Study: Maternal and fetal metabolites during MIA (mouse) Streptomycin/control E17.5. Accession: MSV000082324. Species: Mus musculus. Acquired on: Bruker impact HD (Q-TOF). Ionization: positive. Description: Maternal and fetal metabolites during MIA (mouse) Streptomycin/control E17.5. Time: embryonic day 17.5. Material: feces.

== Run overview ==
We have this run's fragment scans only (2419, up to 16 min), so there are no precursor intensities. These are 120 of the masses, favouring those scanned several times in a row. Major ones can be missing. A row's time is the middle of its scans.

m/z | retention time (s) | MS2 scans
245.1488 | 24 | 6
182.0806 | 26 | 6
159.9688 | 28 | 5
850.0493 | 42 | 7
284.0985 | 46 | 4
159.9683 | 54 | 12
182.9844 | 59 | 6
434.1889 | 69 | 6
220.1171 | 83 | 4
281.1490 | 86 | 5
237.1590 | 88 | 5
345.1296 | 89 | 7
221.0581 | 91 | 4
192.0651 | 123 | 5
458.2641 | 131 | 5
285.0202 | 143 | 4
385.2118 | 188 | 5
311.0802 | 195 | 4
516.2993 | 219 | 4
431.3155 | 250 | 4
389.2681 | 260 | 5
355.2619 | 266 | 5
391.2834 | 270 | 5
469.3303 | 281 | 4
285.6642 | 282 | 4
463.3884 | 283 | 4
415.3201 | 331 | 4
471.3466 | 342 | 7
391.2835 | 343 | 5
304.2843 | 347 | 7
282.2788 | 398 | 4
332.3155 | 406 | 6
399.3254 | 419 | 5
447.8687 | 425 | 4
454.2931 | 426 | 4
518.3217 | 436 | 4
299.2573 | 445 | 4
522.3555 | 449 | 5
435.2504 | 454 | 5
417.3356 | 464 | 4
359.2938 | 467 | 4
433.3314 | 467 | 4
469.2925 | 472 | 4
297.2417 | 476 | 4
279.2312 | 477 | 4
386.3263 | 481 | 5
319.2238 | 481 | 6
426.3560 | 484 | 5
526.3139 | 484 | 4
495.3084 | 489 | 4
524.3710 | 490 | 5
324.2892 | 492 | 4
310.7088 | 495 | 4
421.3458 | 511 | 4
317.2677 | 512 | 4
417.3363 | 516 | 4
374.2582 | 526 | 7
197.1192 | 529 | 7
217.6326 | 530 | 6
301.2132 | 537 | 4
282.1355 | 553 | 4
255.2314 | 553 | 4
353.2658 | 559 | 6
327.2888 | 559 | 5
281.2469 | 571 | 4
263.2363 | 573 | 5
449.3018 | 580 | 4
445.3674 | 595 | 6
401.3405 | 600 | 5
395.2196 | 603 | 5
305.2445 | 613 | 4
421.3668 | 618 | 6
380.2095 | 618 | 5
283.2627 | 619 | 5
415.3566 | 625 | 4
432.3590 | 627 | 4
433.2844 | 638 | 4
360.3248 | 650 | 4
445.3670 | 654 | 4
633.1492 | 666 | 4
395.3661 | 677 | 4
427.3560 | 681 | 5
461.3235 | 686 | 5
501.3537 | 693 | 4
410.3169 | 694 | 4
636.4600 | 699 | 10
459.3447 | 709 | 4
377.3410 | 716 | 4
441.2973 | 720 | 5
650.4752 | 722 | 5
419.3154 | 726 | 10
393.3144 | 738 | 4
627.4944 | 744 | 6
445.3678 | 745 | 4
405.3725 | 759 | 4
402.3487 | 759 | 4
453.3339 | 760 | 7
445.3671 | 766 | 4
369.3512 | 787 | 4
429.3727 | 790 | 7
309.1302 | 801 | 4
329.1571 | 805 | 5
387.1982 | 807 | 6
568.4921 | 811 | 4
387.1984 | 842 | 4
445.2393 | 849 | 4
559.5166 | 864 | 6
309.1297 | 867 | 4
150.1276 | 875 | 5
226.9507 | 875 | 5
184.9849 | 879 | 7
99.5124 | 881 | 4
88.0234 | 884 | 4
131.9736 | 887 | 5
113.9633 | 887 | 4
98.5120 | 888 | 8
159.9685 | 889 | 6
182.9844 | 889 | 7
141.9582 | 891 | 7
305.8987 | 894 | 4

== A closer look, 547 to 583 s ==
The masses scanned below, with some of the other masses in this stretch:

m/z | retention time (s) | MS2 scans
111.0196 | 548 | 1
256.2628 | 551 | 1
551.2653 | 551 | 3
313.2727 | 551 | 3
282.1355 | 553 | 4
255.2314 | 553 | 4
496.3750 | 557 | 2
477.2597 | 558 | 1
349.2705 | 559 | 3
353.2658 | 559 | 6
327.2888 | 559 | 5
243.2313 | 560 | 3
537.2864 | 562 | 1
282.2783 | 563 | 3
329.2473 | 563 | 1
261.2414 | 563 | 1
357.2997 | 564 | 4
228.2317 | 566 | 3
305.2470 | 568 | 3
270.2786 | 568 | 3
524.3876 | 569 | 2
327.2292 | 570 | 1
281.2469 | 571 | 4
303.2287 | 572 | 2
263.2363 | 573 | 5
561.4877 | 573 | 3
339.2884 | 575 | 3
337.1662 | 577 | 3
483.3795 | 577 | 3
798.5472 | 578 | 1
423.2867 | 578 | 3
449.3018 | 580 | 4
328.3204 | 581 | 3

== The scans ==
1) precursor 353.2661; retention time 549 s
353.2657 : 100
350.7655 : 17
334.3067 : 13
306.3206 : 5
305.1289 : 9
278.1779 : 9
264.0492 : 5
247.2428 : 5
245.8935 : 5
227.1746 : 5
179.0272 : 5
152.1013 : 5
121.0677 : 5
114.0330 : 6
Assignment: Composition C19H38NaO4+; not identified further. Another ion of the same compound would help confirm this.

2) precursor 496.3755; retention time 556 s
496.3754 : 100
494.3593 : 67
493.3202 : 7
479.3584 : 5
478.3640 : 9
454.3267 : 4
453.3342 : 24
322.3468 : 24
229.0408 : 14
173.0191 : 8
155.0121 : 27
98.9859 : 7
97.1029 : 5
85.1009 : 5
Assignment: Losses from the precursor: H2O to 478.3640. Fragment formulas: 453.3342 C23H50O6P+, 322.3468 C22H44N+. Composition C25H55NO6P+; not identified further.

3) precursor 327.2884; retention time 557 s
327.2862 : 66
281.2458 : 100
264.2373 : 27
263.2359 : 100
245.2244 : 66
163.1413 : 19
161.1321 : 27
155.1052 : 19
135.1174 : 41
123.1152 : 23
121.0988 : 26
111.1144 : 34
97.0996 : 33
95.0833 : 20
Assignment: Losses from the precursor: C2H6O to 281.2458.

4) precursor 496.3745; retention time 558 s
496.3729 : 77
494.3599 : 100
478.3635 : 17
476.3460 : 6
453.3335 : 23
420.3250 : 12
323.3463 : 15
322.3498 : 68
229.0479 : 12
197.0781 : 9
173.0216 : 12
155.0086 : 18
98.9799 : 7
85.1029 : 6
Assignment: Losses from the precursor: H2O to 478.3635. Composition C25H55NO6P+; not identified further. This scan alone may not settle the call.

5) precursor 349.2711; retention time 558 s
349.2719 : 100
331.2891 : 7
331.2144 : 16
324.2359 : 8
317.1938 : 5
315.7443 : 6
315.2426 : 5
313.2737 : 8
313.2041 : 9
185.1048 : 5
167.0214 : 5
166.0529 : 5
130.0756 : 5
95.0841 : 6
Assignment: Composition C20H38NaO3+; not identified further. Another ion of the same compound would help confirm this.

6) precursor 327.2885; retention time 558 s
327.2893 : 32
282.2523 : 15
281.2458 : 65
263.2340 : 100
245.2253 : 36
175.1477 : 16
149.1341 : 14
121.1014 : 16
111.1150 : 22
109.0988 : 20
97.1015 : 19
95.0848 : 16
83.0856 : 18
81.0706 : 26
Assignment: Losses from the precursor: C2H6O to 281.2458. Tentative composition C20H39O3+. This scan alone may not settle the call. Confidence 0.90.

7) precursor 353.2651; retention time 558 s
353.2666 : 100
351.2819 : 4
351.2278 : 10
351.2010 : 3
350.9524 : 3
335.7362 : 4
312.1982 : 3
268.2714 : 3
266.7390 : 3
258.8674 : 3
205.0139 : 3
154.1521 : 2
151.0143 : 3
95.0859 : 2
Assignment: Composition C19H38NaO4+; not identified further. Another ion of the same compound would help confirm this.

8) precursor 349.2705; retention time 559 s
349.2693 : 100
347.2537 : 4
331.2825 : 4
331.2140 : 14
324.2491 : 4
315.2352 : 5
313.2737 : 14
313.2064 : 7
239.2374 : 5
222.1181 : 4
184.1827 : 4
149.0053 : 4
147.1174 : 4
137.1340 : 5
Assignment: Composition C20H38NaO3+; not identified further. Another ion of the same compound would help confirm this.

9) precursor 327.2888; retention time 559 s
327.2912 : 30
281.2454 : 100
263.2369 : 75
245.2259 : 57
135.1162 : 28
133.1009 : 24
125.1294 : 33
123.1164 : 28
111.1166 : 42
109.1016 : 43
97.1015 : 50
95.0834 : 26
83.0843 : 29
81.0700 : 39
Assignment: Fragments: 263.2369 C18H31O+, 245.2259 C18H29+, 97.1015 C7H13+. Composition C20H39O3+; not identified further. Confidence 0.94. Likely class: Fatty Acyls. Possibly formed in the source.

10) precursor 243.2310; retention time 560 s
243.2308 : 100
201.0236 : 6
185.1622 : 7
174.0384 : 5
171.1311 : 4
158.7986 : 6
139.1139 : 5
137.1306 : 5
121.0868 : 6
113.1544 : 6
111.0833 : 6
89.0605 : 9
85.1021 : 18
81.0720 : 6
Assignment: Ion C15H31O2+, likely [M+H]+ of C15H30O2; structure open.

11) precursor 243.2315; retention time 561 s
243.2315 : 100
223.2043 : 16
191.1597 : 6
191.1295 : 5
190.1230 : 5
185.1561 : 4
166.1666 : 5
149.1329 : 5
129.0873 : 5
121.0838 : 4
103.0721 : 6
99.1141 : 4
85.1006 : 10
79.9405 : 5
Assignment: Ion C15H31O2+, likely [M+H]+ of C15H30O2; structure open.

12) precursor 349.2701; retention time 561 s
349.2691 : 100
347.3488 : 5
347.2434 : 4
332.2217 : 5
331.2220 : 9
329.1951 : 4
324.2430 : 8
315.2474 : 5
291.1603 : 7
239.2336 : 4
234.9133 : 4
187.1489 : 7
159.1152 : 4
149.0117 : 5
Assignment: Tentative composition C20H38NaO3+. Another ion of the same compound would help confirm this.

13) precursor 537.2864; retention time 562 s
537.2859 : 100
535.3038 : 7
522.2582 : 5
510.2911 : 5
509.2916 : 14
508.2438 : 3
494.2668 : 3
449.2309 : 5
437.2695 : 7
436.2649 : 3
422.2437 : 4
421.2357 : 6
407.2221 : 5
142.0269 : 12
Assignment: Losses from the precursor: CO to 509.2916. Assigned product ions: 509.2916 C32H37N4O2+, 449.2309 C29H29N4O+, 437.2695 C29H33N4+. Ion C33H37N4O3+, likely [M+H]+ of C33H36N4O3; structure open. Confidence 0.78. Likely class: Tetrapyrroles and derivatives.

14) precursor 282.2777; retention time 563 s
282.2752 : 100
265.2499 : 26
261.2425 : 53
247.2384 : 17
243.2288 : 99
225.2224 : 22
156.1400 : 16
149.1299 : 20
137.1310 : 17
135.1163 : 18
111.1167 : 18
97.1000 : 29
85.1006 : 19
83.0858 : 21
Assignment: Losses from the precursor: NH3 to 265.2499. Low-mass fragments fit 111.1167 C8H15+, 85.1006 C6H13+, 83.0858 C6H11+.

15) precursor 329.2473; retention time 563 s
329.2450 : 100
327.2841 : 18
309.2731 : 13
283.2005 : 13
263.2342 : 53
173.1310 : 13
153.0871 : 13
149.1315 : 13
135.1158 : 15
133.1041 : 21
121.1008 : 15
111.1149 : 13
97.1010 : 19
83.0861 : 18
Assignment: Fragment formulas: 173.1310 C13H17+, 149.1315 C11H17+, 135.1158 C10H15+, 121.1008 C9H13+, 97.1010 C7H13+, 83.0861 C6H11+. Tentative composition C22H33O2+.

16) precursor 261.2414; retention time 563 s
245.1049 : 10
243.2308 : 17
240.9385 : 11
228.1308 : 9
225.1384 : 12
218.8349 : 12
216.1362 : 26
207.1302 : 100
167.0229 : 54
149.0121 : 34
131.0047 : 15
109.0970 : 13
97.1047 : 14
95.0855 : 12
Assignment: Losses from the precursor: H2O to 243.2308.

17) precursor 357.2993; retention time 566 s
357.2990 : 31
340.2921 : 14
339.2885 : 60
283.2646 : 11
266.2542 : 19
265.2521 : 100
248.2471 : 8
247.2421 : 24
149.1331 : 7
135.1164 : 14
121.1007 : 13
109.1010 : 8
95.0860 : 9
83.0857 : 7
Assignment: MG 18:1, C21H40O4, [M+H]+ (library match). Belongs to monoacylglycerol.

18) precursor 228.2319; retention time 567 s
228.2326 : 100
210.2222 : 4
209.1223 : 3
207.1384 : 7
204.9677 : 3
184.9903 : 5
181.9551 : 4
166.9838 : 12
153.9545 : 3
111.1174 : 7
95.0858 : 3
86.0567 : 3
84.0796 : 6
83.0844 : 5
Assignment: Losses from the precursor: H2O to 210.2222. Tentative composition C14H30NO+.

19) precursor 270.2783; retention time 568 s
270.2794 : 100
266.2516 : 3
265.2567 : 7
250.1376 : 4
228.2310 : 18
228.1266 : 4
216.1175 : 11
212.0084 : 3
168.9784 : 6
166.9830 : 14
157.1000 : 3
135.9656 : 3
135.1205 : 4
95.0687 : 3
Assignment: Losses from the precursor: C3H6 to 228.2310. Tentative composition C17H36NO+.

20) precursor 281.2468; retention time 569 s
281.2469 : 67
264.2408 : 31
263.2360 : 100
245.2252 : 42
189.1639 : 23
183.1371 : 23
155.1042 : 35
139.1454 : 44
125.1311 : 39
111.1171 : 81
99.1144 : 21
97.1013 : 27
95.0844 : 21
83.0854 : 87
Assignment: Losses from the precursor: H2O to 263.2360, 2 H2O to 245.2252. Tentatively the lipid FA 18:2 (C18H32O2, [M+H]+). Confidence 0.52.

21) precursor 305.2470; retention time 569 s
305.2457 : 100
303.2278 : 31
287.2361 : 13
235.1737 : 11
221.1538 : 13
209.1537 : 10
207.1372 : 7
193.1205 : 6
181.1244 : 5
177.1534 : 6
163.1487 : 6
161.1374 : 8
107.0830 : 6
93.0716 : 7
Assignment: Losses from the precursor: H2O to 287.2361. Assigned ions: 287.2361 C20H31O+, 221.1538 C14H21O2+, 209.1537 C13H21O2+, 207.1372 C13H19O2+. Composition C20H33O2+; not identified further.

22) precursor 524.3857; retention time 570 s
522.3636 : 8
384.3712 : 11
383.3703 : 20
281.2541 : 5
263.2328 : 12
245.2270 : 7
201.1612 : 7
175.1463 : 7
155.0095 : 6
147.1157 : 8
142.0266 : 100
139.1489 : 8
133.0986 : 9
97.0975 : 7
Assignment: Tentative composition C30H55NO4P+. Confidence 0.83.

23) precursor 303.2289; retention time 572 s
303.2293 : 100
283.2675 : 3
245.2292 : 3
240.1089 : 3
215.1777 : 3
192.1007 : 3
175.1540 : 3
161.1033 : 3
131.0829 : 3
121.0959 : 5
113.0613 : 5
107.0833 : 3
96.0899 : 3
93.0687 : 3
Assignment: Elutes with scan 20, and together they fit one molecule, C18H32O2, as [M+H]+ there and [M+Na]+ here. The ion is then C18H32NaO2+.

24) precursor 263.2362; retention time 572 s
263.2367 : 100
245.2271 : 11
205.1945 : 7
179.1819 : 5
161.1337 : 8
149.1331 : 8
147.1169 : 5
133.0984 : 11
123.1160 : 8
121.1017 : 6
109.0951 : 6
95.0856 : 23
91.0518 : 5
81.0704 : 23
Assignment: Appears at about the same time as scan 20, and the two masses fit one molecule, C18H32O2, as [M+H]+ there and [M+H-H2O]+ here. That would make the ion C18H31O+.

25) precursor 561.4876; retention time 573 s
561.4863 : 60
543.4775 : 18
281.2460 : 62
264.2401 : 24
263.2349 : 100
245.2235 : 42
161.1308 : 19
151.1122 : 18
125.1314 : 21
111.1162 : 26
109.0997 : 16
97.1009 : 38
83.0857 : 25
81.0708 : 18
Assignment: Appears at about the same time as scan 20, and together they fit one molecule, C18H32O2, as [M+H]+ there and [2M+H]+ here. So this ion is probably C36H65O4+.

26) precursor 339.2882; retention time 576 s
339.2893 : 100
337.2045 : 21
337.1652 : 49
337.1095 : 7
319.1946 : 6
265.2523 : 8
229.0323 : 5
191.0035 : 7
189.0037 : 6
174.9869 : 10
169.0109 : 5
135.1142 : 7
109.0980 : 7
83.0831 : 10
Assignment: Tentative composition C21H39O3+. This scan alone may not settle the call.

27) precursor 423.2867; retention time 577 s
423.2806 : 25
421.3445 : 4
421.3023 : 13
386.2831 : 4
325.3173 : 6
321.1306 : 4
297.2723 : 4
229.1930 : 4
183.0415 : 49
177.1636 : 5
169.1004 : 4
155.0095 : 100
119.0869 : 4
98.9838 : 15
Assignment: Assigned product ions: 183.0415 C5H12O5P+, 177.1636 C13H21+, 155.0095 C3H8O5P+, 98.9838 H4O4P+. Ion C21H44O6P+, likely [M+H]+ of C21H43O6P; structure open. Confidence 0.74.

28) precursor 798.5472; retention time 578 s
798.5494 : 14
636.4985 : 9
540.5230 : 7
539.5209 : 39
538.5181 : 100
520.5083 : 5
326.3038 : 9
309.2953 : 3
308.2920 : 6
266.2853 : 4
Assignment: Peaks explained: 538.5181 C34H68NO3+, 520.5083 C34H66NO2+, 326.3038 C20H40NO2+. Ion C40H81NO12P+, likely [M+H]+ of C40H80NO12P; structure open. Confidence 0.96. Likely class: Sphingolipids.

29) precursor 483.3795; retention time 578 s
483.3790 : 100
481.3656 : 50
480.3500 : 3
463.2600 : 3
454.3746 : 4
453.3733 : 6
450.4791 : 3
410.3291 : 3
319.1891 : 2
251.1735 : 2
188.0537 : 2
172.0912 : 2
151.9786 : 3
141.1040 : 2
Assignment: Tentative composition C30H52NaO3+.

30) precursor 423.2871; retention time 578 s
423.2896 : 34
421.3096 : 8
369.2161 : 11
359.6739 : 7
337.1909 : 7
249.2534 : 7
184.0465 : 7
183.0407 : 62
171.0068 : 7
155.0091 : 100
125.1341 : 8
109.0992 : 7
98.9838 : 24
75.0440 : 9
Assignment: Peaks explained: 183.0407 C5H12O5P+, 155.0091 C3H8O5P+, 98.9838 H4O4P+. Tentative composition C21H44O6P+. Confidence 0.59.

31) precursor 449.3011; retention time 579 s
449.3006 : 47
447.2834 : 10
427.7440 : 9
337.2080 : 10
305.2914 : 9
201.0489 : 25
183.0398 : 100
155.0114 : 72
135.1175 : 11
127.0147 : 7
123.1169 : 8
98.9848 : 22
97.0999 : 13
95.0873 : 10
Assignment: Low-mass fragments fit 123.1169 C9H15+.

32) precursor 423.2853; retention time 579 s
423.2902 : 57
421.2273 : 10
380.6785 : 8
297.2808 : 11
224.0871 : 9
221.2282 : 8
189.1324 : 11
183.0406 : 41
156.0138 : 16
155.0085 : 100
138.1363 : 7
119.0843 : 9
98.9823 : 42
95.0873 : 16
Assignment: No confident match or formula.

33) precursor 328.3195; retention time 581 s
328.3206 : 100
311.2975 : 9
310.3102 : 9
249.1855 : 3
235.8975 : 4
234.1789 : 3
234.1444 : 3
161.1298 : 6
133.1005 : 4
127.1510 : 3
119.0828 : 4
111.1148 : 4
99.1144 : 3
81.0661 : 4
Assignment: Tentative composition C20H42NO2+.

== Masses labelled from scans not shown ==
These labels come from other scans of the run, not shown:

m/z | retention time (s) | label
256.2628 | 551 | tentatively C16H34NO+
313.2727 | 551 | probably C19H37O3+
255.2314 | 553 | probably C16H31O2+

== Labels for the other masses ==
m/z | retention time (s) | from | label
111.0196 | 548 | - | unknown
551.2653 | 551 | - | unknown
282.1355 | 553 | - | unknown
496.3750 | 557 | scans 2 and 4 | probably C25H55NO6P+
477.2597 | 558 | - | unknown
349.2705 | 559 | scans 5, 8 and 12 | probably C20H38NaO3+
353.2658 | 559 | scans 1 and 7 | probably C19H38NaO4+
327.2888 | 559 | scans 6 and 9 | tentatively C20H39O3+
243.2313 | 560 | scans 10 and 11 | probably C15H30O2 [M+H]+
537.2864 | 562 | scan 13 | probably C33H36N4O3 [M+H]+
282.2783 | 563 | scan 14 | unknown
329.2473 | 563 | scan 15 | tentatively C22H33O2+
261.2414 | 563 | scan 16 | unknown
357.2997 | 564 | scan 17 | putatively MG 18:1, C21H40O4 [M+H]+
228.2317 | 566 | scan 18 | tentatively C14H30NO+
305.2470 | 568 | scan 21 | probably C20H33O2+
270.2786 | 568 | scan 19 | tentatively C17H36NO+
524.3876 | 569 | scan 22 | tentatively C30H55NO4P+
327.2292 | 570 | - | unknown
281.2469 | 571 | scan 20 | tentatively FA 18:2, C18H32O2 [M+H]+
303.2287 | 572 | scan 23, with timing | probably [M+Na]+ of the molecule that gives 281.2469 (tentatively FA 18:2)
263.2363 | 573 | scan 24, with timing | probably [M+H-H2O]+ of the molecule that gives 281.2469 (tentatively FA 18:2)
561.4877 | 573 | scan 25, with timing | probably [2M+H]+ of the molecule that gives 281.2469 (tentatively FA 18:2)
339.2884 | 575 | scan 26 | tentatively C21H39O3+
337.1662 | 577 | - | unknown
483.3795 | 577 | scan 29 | tentatively C30H52NaO3+
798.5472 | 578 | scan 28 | probably C40H80NO12P [M+H]+
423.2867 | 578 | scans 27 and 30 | probably C21H43O6P [M+H]+
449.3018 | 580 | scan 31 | unknown
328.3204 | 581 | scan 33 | tentatively C20H42NO2+

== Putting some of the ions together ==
- At 571 s, 4 masses probably come from one molecule, tentatively FA 18:2 (C18H32O2): 281.2469 [M+H]+, 303.2287 [M+Na]+, 263.2363 [M+H-H2O]+ and 561.4877 [2M+H]+.